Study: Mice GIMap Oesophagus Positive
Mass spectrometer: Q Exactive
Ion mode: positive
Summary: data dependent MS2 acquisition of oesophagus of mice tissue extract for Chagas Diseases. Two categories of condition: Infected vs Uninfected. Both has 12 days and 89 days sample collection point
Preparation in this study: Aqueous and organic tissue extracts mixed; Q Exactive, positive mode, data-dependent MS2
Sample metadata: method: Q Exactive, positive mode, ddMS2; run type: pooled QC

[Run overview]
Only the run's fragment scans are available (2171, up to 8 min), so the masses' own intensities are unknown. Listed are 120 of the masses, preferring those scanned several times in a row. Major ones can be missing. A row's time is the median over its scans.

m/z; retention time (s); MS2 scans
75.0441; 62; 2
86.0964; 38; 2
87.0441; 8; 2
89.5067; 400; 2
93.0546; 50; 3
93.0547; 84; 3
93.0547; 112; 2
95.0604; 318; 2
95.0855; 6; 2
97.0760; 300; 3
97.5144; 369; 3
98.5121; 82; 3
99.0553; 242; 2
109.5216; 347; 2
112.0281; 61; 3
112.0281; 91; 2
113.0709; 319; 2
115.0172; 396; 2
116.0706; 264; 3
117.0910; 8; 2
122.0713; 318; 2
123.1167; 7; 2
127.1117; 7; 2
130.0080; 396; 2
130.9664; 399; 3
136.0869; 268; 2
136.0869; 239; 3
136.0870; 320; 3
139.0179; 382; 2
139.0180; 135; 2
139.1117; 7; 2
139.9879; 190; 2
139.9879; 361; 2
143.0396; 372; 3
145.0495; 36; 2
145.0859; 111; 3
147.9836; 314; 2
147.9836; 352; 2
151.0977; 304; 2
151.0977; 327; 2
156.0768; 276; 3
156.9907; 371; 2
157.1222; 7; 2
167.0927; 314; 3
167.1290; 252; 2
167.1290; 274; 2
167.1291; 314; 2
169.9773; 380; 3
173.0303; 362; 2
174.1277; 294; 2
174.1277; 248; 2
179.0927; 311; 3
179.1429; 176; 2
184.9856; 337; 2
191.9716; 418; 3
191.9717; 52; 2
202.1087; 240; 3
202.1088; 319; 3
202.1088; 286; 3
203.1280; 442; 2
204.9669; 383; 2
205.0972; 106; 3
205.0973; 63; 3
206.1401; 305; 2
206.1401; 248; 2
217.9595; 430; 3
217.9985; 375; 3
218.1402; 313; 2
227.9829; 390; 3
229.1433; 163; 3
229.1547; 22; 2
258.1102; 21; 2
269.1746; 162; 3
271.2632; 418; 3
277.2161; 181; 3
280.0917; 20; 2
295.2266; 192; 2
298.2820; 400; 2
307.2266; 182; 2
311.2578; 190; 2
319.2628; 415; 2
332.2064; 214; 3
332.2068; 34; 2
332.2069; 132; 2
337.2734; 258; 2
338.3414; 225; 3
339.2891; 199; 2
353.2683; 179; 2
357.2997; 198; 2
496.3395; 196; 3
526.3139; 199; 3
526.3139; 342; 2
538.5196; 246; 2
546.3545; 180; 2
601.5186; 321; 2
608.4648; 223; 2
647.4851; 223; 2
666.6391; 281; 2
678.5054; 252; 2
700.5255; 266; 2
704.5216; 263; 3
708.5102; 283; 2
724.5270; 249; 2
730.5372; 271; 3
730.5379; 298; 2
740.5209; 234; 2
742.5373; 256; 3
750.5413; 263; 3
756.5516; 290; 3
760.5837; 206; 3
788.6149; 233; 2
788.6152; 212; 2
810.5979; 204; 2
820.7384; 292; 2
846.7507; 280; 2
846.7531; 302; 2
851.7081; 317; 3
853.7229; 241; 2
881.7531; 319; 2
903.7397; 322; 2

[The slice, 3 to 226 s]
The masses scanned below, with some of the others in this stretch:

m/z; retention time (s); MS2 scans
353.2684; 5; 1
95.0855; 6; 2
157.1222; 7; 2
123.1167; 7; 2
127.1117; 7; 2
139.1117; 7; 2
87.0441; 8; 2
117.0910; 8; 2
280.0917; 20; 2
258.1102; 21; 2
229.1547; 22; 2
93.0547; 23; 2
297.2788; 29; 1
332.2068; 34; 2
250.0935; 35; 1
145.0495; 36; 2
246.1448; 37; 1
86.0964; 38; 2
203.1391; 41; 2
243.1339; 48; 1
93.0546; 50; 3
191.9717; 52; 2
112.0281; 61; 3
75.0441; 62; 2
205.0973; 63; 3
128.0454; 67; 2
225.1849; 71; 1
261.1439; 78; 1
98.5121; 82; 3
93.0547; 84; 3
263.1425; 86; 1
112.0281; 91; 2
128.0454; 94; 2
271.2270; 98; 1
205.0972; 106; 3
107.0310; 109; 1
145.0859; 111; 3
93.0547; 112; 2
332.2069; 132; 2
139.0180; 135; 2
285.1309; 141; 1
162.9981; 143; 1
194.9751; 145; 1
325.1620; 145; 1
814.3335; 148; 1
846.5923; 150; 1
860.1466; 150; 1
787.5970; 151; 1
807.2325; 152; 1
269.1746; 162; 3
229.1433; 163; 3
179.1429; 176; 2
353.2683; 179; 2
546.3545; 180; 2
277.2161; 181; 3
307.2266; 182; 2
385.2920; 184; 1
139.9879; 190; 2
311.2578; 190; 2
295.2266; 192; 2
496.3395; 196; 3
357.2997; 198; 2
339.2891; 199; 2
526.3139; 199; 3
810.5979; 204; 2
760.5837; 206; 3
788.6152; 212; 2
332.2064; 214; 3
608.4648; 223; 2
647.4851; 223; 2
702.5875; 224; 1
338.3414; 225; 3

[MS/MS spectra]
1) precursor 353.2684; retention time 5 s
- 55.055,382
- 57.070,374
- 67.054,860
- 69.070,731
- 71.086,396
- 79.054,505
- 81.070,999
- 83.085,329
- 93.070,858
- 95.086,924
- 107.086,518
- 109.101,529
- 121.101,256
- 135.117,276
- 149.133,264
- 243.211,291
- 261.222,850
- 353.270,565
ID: A weak lead: MG 18:3, C21H36O4, [M+H]+.
Fragment ions:
- 55.055 C4H7+
- 57.070 C4H9+
- 67.054 C5H7+
- 69.070 C5H9+
- 71.086 C5H11+
- 79.054 C6H7+
- 81.070 C6H9+
- 83.085 C6H11+
- 93.070 C7H9+
- 95.086 C7H11+
- 107.086 C8H11+
- 109.101 C8H13+
- 121.101 C9H13+
- 135.117 C10H15+
- 149.133 C11H17+
- 243.211 C18H27+
- 261.222 C18H29O+ loss of C3H8O3
- 353.270 C21H37O4+ (precursor)

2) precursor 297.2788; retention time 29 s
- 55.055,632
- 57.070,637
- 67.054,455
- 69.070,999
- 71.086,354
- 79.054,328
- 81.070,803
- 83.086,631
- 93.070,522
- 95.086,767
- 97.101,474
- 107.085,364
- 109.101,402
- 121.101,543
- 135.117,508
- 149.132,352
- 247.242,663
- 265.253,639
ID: Formula C19H36O2 ([M+H]+), rings plus double bonds: 2. No structure assigned.
Fragment ions:
- 55.055 C4H7+
- 57.070 C4H9+
- 67.054 C5H7+
- 69.070 C5H9+
- 71.086 C5H11+
- 79.054 C6H7+
- 81.070 C6H9+
- 83.086 C6H11+
- 93.070 C7H9+
- 95.086 C7H11+
- 97.101 C7H13+
- 107.085 C8H11+
- 109.101 C8H13+
- 121.101 C9H13+
- 135.117 C10H15+
- 149.132 C11H17+
- 247.242 C18H31+
- 265.253 C18H33O+ loss of CH4O

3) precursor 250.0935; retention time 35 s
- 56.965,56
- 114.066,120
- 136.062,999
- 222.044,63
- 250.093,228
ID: The ion is C10H12N5O3+. May be an in-source fragment.
Fragment ions:
- 114.066 C4H8N3O+
- 136.062 C5H6N5+
- 250.093 C10H12N5O3+ (precursor)

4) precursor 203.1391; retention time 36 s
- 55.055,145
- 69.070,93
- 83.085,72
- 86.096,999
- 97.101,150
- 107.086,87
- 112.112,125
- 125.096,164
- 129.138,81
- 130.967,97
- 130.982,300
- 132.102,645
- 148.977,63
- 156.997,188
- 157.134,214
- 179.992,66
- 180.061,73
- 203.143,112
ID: Likely formula C9H18N2O3 ([M+H]+, ion C9H19N2O3+). Likely class: Carboxylic acids and derivatives.
Fragment ions:
- 55.055 C4H7+
- 69.070 C5H9+
- 83.085 C6H11+
- 86.096 C5H12N+
- 97.101 C7H13+
- 107.086 C8H11+
- 112.112 C7H14N+ loss of C2H5NO3
- 125.096 C8H13O+ loss of CH6N2O2
- 129.138 C7H17N2+ loss of C2H2O3
- 132.102 C6H14NO2+ loss of C3H5NO
- 157.134 C8H17N2O+ loss of CH2O2
Candidates for C9H18N2O3 [M+H]+, with the chance of each:
- 0.10 Ala-Ile, CCC(C)C(NC(=O)C(C)N)C(=O)O
- 0.06 Ala-Leu, CC(C)CC(NC(=O)C(C)N)C(=O)O
- 0.84 not listed

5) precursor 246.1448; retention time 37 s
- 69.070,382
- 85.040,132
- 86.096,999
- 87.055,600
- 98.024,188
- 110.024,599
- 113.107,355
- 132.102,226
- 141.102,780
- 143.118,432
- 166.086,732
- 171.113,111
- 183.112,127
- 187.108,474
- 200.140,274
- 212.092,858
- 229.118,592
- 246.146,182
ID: Likely formula C10H19N3O4 ([M+H]+, ion C10H20N3O4+). Likely class: Carboxylic acids and derivatives.
Fragment ions:
- 69.070 C5H9+
- 85.040 C3H5N2O+
- 86.096 C5H12N+
- 87.055 C3H7N2O+
- 98.024 C4H4NO2+
- 110.024 C5H4NO2+
- 113.107 C6H13N2+
- 132.102 C6H14NO2+
- 141.102 C7H13N2O+
- 143.118 C7H15N2O+
- 166.086 C9H12NO2+
- 171.113 C8H15N2O2+ loss of C2H5NO2
- 183.112 C9H15N2O2+ loss of CH5NO2
- 187.108 C8H15N2O3+ loss of C2H5NO
- 200.140 C9H18N3O2+ loss of CH2O2
- 229.118 C10H17N2O4+ loss of NH3
- 246.146 C10H20N3O4+ (precursor)
Candidates for C10H19N3O4 [M+H]+, with the chance of each:
- 0.18 Asparaginyl-Isoleucine, CCC(C)C(NC(=O)C(N)CC(N)=O)C(=O)O
- 0.04 Asn-Leu, CC(C)CC(NC(=O)C(N)CC(N)=O)C(=O)O
- 0.78 not listed

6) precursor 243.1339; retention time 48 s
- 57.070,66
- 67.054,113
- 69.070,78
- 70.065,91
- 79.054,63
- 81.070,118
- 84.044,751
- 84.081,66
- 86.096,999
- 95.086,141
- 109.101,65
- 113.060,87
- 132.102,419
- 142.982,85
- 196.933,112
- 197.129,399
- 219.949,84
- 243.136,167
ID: The ion is C11H19N2O4+. Likely class: Carboxylic acids and derivatives.
Fragment ions:
- 57.070 C4H9+
- 67.054 C5H7+
- 69.070 C5H9+
- 70.065 C4H8N+
- 79.054 C6H7+
- 81.070 C6H9+
- 84.044 C4H6NO+
- 84.081 C5H10N+
- 86.096 C5H12N+
- 95.086 C7H11+
- 109.101 C8H13+
- 113.060 C6H9O2+
- 132.102 C6H14NO2+
- 197.129 C10H17N2O2+ loss of CH2O2
- 243.136 C11H19N2O4+ (precursor)

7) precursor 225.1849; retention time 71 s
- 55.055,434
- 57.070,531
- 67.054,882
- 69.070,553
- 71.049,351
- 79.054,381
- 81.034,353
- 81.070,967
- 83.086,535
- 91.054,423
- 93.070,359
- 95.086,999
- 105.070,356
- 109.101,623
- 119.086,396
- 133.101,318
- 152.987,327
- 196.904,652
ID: The ion is C14H25O2+.
Fragment ions:
- 55.055 C4H7+
- 57.070 C4H9+
- 67.054 C5H7+
- 69.070 C5H9+
- 71.049 C4H7O+
- 79.054 C6H7+
- 81.034 C5H5O+
- 81.070 C6H9+
- 83.086 C6H11+
- 91.054 C7H7+
- 93.070 C7H9+
- 95.086 C7H11+
- 105.070 C8H9+
- 109.101 C8H13+
- 119.086 C9H11+

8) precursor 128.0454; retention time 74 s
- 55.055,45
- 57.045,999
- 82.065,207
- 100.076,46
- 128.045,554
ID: Likely formula C4H5N3O2 ([M+H]+, ion C4H6N3O2+).
Fragment ions:
- 57.045 C2H5N2+ loss of C2HNO2
- 128.045 C4H6N3O2+ (precursor)
Candidates for C4H5N3O2 [M+H]+, with the chance of each:
- 0.09 5-Aminouracil, Nc1c[nH]c(=O)[nH]c1=O
- 0.09 5-imino-1-methylimidazolidine-2,4-dione, CN1C(=N)C(=O)NC1=O
- 0.05 6-Azathymine, Cc1n[nH]c(=O)[nH]c1=O
- 0.04 2-methyliminoimidazolidine-4,5-dione, CN=C1NC(=O)C(=O)N1
- 0.73 not listed

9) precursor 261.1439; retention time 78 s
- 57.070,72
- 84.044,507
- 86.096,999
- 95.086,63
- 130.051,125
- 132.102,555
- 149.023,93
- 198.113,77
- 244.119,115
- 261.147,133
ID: [M+H]+ of C11H20N2O5. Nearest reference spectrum gamma-Glutamylleucine, CC(C)CC(N=C(O)CCC(N)C(=O)O)C(=O)O; the fit is partial, so an isomer is as likely.
Fragment ions:
- 84.044 C4H6NO+
- 86.096 C5H12N+
- 130.051 C5H8NO3+
- 132.102 C6H14NO2+
- 198.113 C10H16NO3+ loss of CH5NO2
- 261.147 C11H21N2O5+ (precursor)

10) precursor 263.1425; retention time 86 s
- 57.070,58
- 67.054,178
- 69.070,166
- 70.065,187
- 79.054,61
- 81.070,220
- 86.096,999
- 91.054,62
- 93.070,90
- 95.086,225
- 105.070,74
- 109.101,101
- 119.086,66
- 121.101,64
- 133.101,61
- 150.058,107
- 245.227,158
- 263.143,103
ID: Likely formula C11H22N2O3S ([M+H]+, ion C11H23N2O3S+).
Fragment ions:
- 57.070 C4H9+
- 67.054 C5H7+
- 69.070 C5H9+
- 70.065 C4H8N+
- 79.054 C6H7+
- 81.070 C6H9+
- 86.096 C5H12N+
- 91.054 C7H7+
- 93.070 C7H9+
- 95.086 C7H11+
- 105.070 C8H9+
- 109.101 C8H13+
- 119.086 C9H11+
- 121.101 C9H13+
- 133.101 C10H13+
- 150.058 C5H12NO2S+
- 263.143 C11H23N2O3S+ (precursor)

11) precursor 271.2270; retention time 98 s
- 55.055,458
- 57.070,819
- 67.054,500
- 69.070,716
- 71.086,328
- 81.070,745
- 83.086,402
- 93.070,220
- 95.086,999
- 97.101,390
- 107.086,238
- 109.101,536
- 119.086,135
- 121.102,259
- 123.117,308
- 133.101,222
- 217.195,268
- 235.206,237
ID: The ion is C16H31O3+.
Fragment ions:
- 55.055 C4H7+
- 57.070 C4H9+
- 67.054 C5H7+
- 69.070 C5H9+
- 71.086 C5H11+
- 81.070 C6H9+
- 83.086 C6H11+
- 93.070 C7H9+
- 95.086 C7H11+
- 97.101 C7H13+
- 107.086 C8H11+
- 109.101 C8H13+
- 119.086 C9H11+
- 121.102 C9H13+
- 123.117 C9H15+
- 133.101 C10H13+
- 217.195 C16H25+ loss of 3 H2O
- 235.206 C16H27O+ loss of 2 H2O

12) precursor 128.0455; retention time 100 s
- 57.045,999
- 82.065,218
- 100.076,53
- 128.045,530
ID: Likely formula C4H5N3O2 ([M+H]+, ion C4H6N3O2+).
Fragment ions:
- 57.045 C2H5N2+ loss of C2HNO2
- 128.045 C4H6N3O2+ (precursor)
Candidates for C4H5N3O2 [M+H]+, with the chance of each:
- 0.09 5-Aminouracil, Nc1c[nH]c(=O)[nH]c1=O
- 0.09 5-imino-1-methylimidazolidine-2,4-dione, CN1C(=N)C(=O)NC1=O
- 0.05 6-Azathymine, Cc1n[nH]c(=O)[nH]c1=O
- 0.04 2-methyliminoimidazolidine-4,5-dione, CN=C1NC(=O)C(=O)N1
- 0.73 not listed

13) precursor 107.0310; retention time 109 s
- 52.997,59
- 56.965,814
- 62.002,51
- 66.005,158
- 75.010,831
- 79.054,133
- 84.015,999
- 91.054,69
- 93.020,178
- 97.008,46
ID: Formula: undetermined. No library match.

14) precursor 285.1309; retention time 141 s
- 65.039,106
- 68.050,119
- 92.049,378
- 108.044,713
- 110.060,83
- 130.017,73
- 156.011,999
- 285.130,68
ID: The ion is C12H22NaO6+. Another ion of the same compound would help confirm this. Some main peaks are unassigned, so the spectrum may be mixed.

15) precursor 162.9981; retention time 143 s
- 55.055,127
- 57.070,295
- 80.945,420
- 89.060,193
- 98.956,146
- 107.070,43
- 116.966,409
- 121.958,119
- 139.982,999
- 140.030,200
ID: Reads as inorganic or metal-containing ion.

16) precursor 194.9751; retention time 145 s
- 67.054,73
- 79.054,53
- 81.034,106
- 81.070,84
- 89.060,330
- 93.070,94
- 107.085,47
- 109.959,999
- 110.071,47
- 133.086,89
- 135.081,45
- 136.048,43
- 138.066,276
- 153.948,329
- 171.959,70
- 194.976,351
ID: Formula: undetermined. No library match.

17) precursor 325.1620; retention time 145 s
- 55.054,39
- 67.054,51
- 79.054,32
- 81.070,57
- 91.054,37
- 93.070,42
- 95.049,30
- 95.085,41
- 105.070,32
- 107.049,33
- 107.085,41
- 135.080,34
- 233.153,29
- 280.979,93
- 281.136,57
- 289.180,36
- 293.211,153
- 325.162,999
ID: Tentative composition C15H26NaO6+. This spectrum alone may not be enough to confirm it.
Fragment ions:
- 55.054 C4H7+
- 67.054 C5H7+
- 79.054 C6H7+
- 81.070 C6H9+
- 91.054 C7H7+
- 93.070 C7H9+
- 95.049 C6H7O+
- 95.085 C7H11+
- 105.070 C8H9+
- 107.049 C7H7O+
- 107.085 C8H11+
- 135.080 C9H11O+
- 281.136 C13H22NaO5+ loss of C2H4O
- 325.162 C15H26NaO6+ (precursor)

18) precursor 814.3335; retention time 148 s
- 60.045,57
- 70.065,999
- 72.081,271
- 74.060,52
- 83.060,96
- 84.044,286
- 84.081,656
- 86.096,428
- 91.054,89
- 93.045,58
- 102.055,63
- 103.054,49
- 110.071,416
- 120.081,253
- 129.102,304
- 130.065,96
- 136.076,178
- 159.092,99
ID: By mass alone: 159.092 C10H11N2+, 136.076 C8H10NO+, 130.065 C9H8N+, 129.102 C6H13N2O+, 120.081 C8H10N+, 110.071 C5H8N3+, 102.055 C4H8NO2+, 93.045 C5H5N2+, 91.054 C7H7+, 86.096 C5H12N+, 84.081 C5H10N+, 84.044 C4H6NO+, 83.060 C4H7N2+, 74.060 C3H8NO+, 72.081 C4H10N+, 70.065 C4H8N+, 60.045 C2H6NO+. Often a marker: 136.076 (tyrosine immonium), 120.081 (phenylalanine immonium), 110.071 (histidine immonium); isomers are possible. Formula: undetermined. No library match.

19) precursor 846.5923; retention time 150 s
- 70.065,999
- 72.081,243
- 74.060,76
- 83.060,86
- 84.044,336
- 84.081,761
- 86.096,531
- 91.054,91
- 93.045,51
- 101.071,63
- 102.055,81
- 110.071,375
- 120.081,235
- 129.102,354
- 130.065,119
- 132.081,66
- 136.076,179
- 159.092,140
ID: By mass alone: 159.092 C10H11N2+, 136.076 C8H10NO+, 132.081 C9H10N+, 130.065 C9H8N+, 129.102 C6H13N2O+, 120.081 C8H10N+, 110.071 C5H8N3+, 102.055 C4H8NO2+, 101.071 C4H9N2O+, 93.045 C5H5N2+, 91.054 C7H7+, 86.096 C5H12N+, 84.081 C5H10N+, 84.044 C4H6NO+, 83.060 C4H7N2+, 74.060 C3H8NO+, 72.081 C4H10N+, 70.065 C4H8N+. Often a marker: 136.076 (tyrosine immonium), 120.081 (phenylalanine immonium), 110.071 (histidine immonium); isomers are possible. Formula: undetermined. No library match.

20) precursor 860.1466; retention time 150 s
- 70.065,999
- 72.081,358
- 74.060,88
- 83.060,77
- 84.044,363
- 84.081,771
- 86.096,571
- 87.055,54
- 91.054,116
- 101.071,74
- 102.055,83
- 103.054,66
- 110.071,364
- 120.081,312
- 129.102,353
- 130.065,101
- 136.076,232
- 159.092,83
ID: By mass alone: 159.092 C10H11N2+, 136.076 C8H10NO+, 130.065 C9H8N+, 129.102 C6H13N2O+, 120.081 C8H10N+, 110.071 C5H8N3+, 103.054 C8H7+, 102.055 C4H8NO2+, 101.071 C4H9N2O+, 91.054 C7H7+, 87.055 C3H7N2O+, 86.096 C5H12N+, 84.081 C5H10N+, 84.044 C4H6NO+, 83.060 C4H7N2+, 74.060 C3H8NO+, 72.081 C4H10N+, 70.065 C4H8N+. Often a marker: 136.076 (tyrosine immonium), 120.081 (phenylalanine immonium), 110.071 (histidine immonium); isomers are possible. Formula: undetermined. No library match.

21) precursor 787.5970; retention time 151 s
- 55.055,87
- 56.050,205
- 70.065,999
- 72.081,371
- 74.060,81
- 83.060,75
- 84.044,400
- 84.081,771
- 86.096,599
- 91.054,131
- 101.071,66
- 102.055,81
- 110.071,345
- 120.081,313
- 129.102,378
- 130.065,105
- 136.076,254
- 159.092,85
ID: By mass alone: 159.092 C10H11N2+, 136.076 C8H10NO+, 130.065 C9H8N+, 129.102 C6H13N2O+, 120.081 C8H10N+, 110.071 C5H8N3+, 102.055 C4H8NO2+, 101.071 C4H9N2O+, 91.054 C7H7+, 86.096 C5H12N+, 84.081 C5H10N+, 84.044 C4H6NO+, 83.060 C4H7N2+, 74.060 C3H8NO+, 72.081 C4H10N+, 70.065 C4H8N+, 56.050 C3H6N+, 55.055 C4H7+. Often a marker: 136.076 (tyrosine immonium), 120.081 (phenylalanine immonium), 110.071 (histidine immonium); isomers are possible. Formula: undetermined. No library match.

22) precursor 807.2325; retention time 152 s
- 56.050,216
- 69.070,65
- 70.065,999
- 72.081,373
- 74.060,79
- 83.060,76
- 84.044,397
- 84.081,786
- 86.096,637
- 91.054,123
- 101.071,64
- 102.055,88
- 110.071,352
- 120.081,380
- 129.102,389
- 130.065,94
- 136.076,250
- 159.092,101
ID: By mass alone: 159.092 C10H11N2+, 136.076 C8H10NO+, 130.065 C9H8N+, 129.102 C6H13N2O+, 120.081 C8H10N+, 110.071 C5H8N3+, 102.055 C4H8NO2+, 101.071 C4H9N2O+, 91.054 C7H7+, 86.096 C5H12N+, 84.081 C5H10N+, 84.044 C4H6NO+, 83.060 C4H7N2+, 74.060 C3H8NO+, 72.081 C4H10N+, 70.065 C4H8N+, 69.070 C5H9+, 56.050 C3H6N+. Often a marker: 136.076 (tyrosine immonium), 120.081 (phenylalanine immonium), 110.071 (histidine immonium); isomers are possible. Formula: undetermined. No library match.

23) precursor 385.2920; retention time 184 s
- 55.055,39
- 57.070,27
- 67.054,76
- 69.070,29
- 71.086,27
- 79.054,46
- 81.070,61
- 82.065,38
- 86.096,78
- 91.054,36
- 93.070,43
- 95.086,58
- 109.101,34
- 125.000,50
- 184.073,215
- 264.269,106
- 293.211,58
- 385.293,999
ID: By mass alone: 109.101 C8H13+, 95.086 C7H11+, 93.070 C7H9+, 91.054 C7H7+, 86.096 C5H12N+, 82.065 C5H8N+, 81.070 C6H9+, 79.054 C6H7+, 71.086 C5H11+, 69.070 C5H9+, 67.054 C5H7+, 57.070 C4H9+, 55.055 C4H7+. Often a marker: 91.054 (benzyl or tropylium); isomers are possible. Formula: undetermined. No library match.

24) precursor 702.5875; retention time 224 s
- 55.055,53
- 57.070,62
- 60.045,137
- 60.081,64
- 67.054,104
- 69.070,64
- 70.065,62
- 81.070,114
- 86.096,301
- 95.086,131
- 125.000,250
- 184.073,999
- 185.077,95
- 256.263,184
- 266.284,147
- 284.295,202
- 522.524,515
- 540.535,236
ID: Neutral losses: C6H10O5 to 540.535, C6H12O6 to 522.524. By mass alone: 95.086 C7H11+, 86.096 C5H12N+, 81.070 C6H9+, 70.065 C4H8N+, 69.070 C5H9+, 67.054 C5H7+, 60.081 C3H10N+, 60.045 C2H6NO+, 57.070 C4H9+, 55.055 C4H7+. Formula: undetermined. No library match.

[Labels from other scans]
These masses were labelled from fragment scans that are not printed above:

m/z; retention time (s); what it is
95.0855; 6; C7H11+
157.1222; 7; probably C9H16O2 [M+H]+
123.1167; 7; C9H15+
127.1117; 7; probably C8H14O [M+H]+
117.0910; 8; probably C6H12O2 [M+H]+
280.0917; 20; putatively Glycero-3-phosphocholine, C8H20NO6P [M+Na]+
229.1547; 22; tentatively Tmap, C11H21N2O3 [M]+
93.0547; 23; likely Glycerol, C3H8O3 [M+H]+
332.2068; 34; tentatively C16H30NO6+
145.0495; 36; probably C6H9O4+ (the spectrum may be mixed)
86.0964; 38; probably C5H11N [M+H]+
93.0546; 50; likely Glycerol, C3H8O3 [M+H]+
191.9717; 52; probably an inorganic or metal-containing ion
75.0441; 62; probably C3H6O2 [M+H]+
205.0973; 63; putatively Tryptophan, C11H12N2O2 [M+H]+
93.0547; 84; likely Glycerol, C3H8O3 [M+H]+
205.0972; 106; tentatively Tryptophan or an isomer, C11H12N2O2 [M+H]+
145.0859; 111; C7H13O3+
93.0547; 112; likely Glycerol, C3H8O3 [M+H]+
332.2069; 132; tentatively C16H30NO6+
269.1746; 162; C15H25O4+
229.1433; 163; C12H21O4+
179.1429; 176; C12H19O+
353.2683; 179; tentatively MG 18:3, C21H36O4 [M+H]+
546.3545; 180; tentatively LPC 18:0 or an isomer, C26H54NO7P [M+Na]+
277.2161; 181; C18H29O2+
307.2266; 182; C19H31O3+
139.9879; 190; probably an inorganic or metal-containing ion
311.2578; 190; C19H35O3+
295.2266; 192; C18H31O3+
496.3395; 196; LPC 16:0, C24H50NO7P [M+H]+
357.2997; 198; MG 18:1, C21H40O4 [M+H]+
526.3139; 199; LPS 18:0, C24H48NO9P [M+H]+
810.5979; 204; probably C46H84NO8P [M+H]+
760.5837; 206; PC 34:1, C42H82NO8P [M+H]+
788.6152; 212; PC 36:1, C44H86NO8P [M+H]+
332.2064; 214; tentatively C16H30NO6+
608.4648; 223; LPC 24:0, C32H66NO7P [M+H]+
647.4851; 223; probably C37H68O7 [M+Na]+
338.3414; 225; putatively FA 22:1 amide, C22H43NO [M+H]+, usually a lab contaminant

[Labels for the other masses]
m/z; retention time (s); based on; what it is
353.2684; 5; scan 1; tentatively MG 18:3, C21H36O4 [M+H]+
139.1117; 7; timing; probably [M+H-H2O]+ of the molecule that gives 157.1222 (C9H16O2)
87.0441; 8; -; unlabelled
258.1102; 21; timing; probably [M+H]+ of the molecule that gives 280.0917 (putatively Glycero-3-phosphocholine)
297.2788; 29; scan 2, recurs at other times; probably C19H36O2 [M+H]+ (perhaps background, or a peak's tail)
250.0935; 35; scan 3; probably C10H12N5O3+
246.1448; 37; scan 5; probably C10H19N3O4 [M+H]+
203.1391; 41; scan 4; probably C9H18N2O3 [M+H]+
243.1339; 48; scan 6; C11H19N2O4+
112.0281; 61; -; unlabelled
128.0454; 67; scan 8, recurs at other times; probably C4H5N3O2 [M+H]+ (perhaps background, or a peak's tail)
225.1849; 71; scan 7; C14H25O2+
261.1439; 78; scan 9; tentatively gamma-Glutamylleucine or an isomer, C11H20N2O5 [M+H]+
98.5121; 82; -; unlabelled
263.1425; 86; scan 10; probably C11H22N2O3S [M+H]+
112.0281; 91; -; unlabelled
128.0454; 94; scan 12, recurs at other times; probably C4H5N3O2 [M+H]+ (perhaps background, or a peak's tail)
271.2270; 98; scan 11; C16H31O3+
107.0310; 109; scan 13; unlabelled
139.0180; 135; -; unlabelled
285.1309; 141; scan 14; probably C12H22NaO6+ (the spectrum may be mixed)
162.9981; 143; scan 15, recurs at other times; probably an inorganic or metal-containing ion (perhaps background, or a peak's tail)
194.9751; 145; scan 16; unlabelled
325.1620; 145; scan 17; tentatively C15H26NaO6+
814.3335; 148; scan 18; unlabelled
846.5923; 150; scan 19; unlabelled
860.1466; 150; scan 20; unlabelled
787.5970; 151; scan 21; unlabelled
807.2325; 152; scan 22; unlabelled
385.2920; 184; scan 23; unlabelled
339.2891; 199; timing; probably [M+H-H2O]+ of the molecule that gives 357.2997 (MG 18:1)
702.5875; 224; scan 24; unlabelled

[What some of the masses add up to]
- At 7 s, 2 masses probably come from one molecule, C9H16O2: 157.1222 [M+H]+ and 139.1117 [M+H-H2O]+.
- At 20 s, 2 masses probably come from one molecule, putatively Glycero-3-phosphocholine (C8H20NO6P): 280.0917 [M+Na]+ and 258.1102 [M+H]+.
- At 198 s, 2 masses probably come from one molecule, MG 18:1 (C21H40O4): 357.2997 [M+H]+ and 339.2891 [M+H-H2O]+.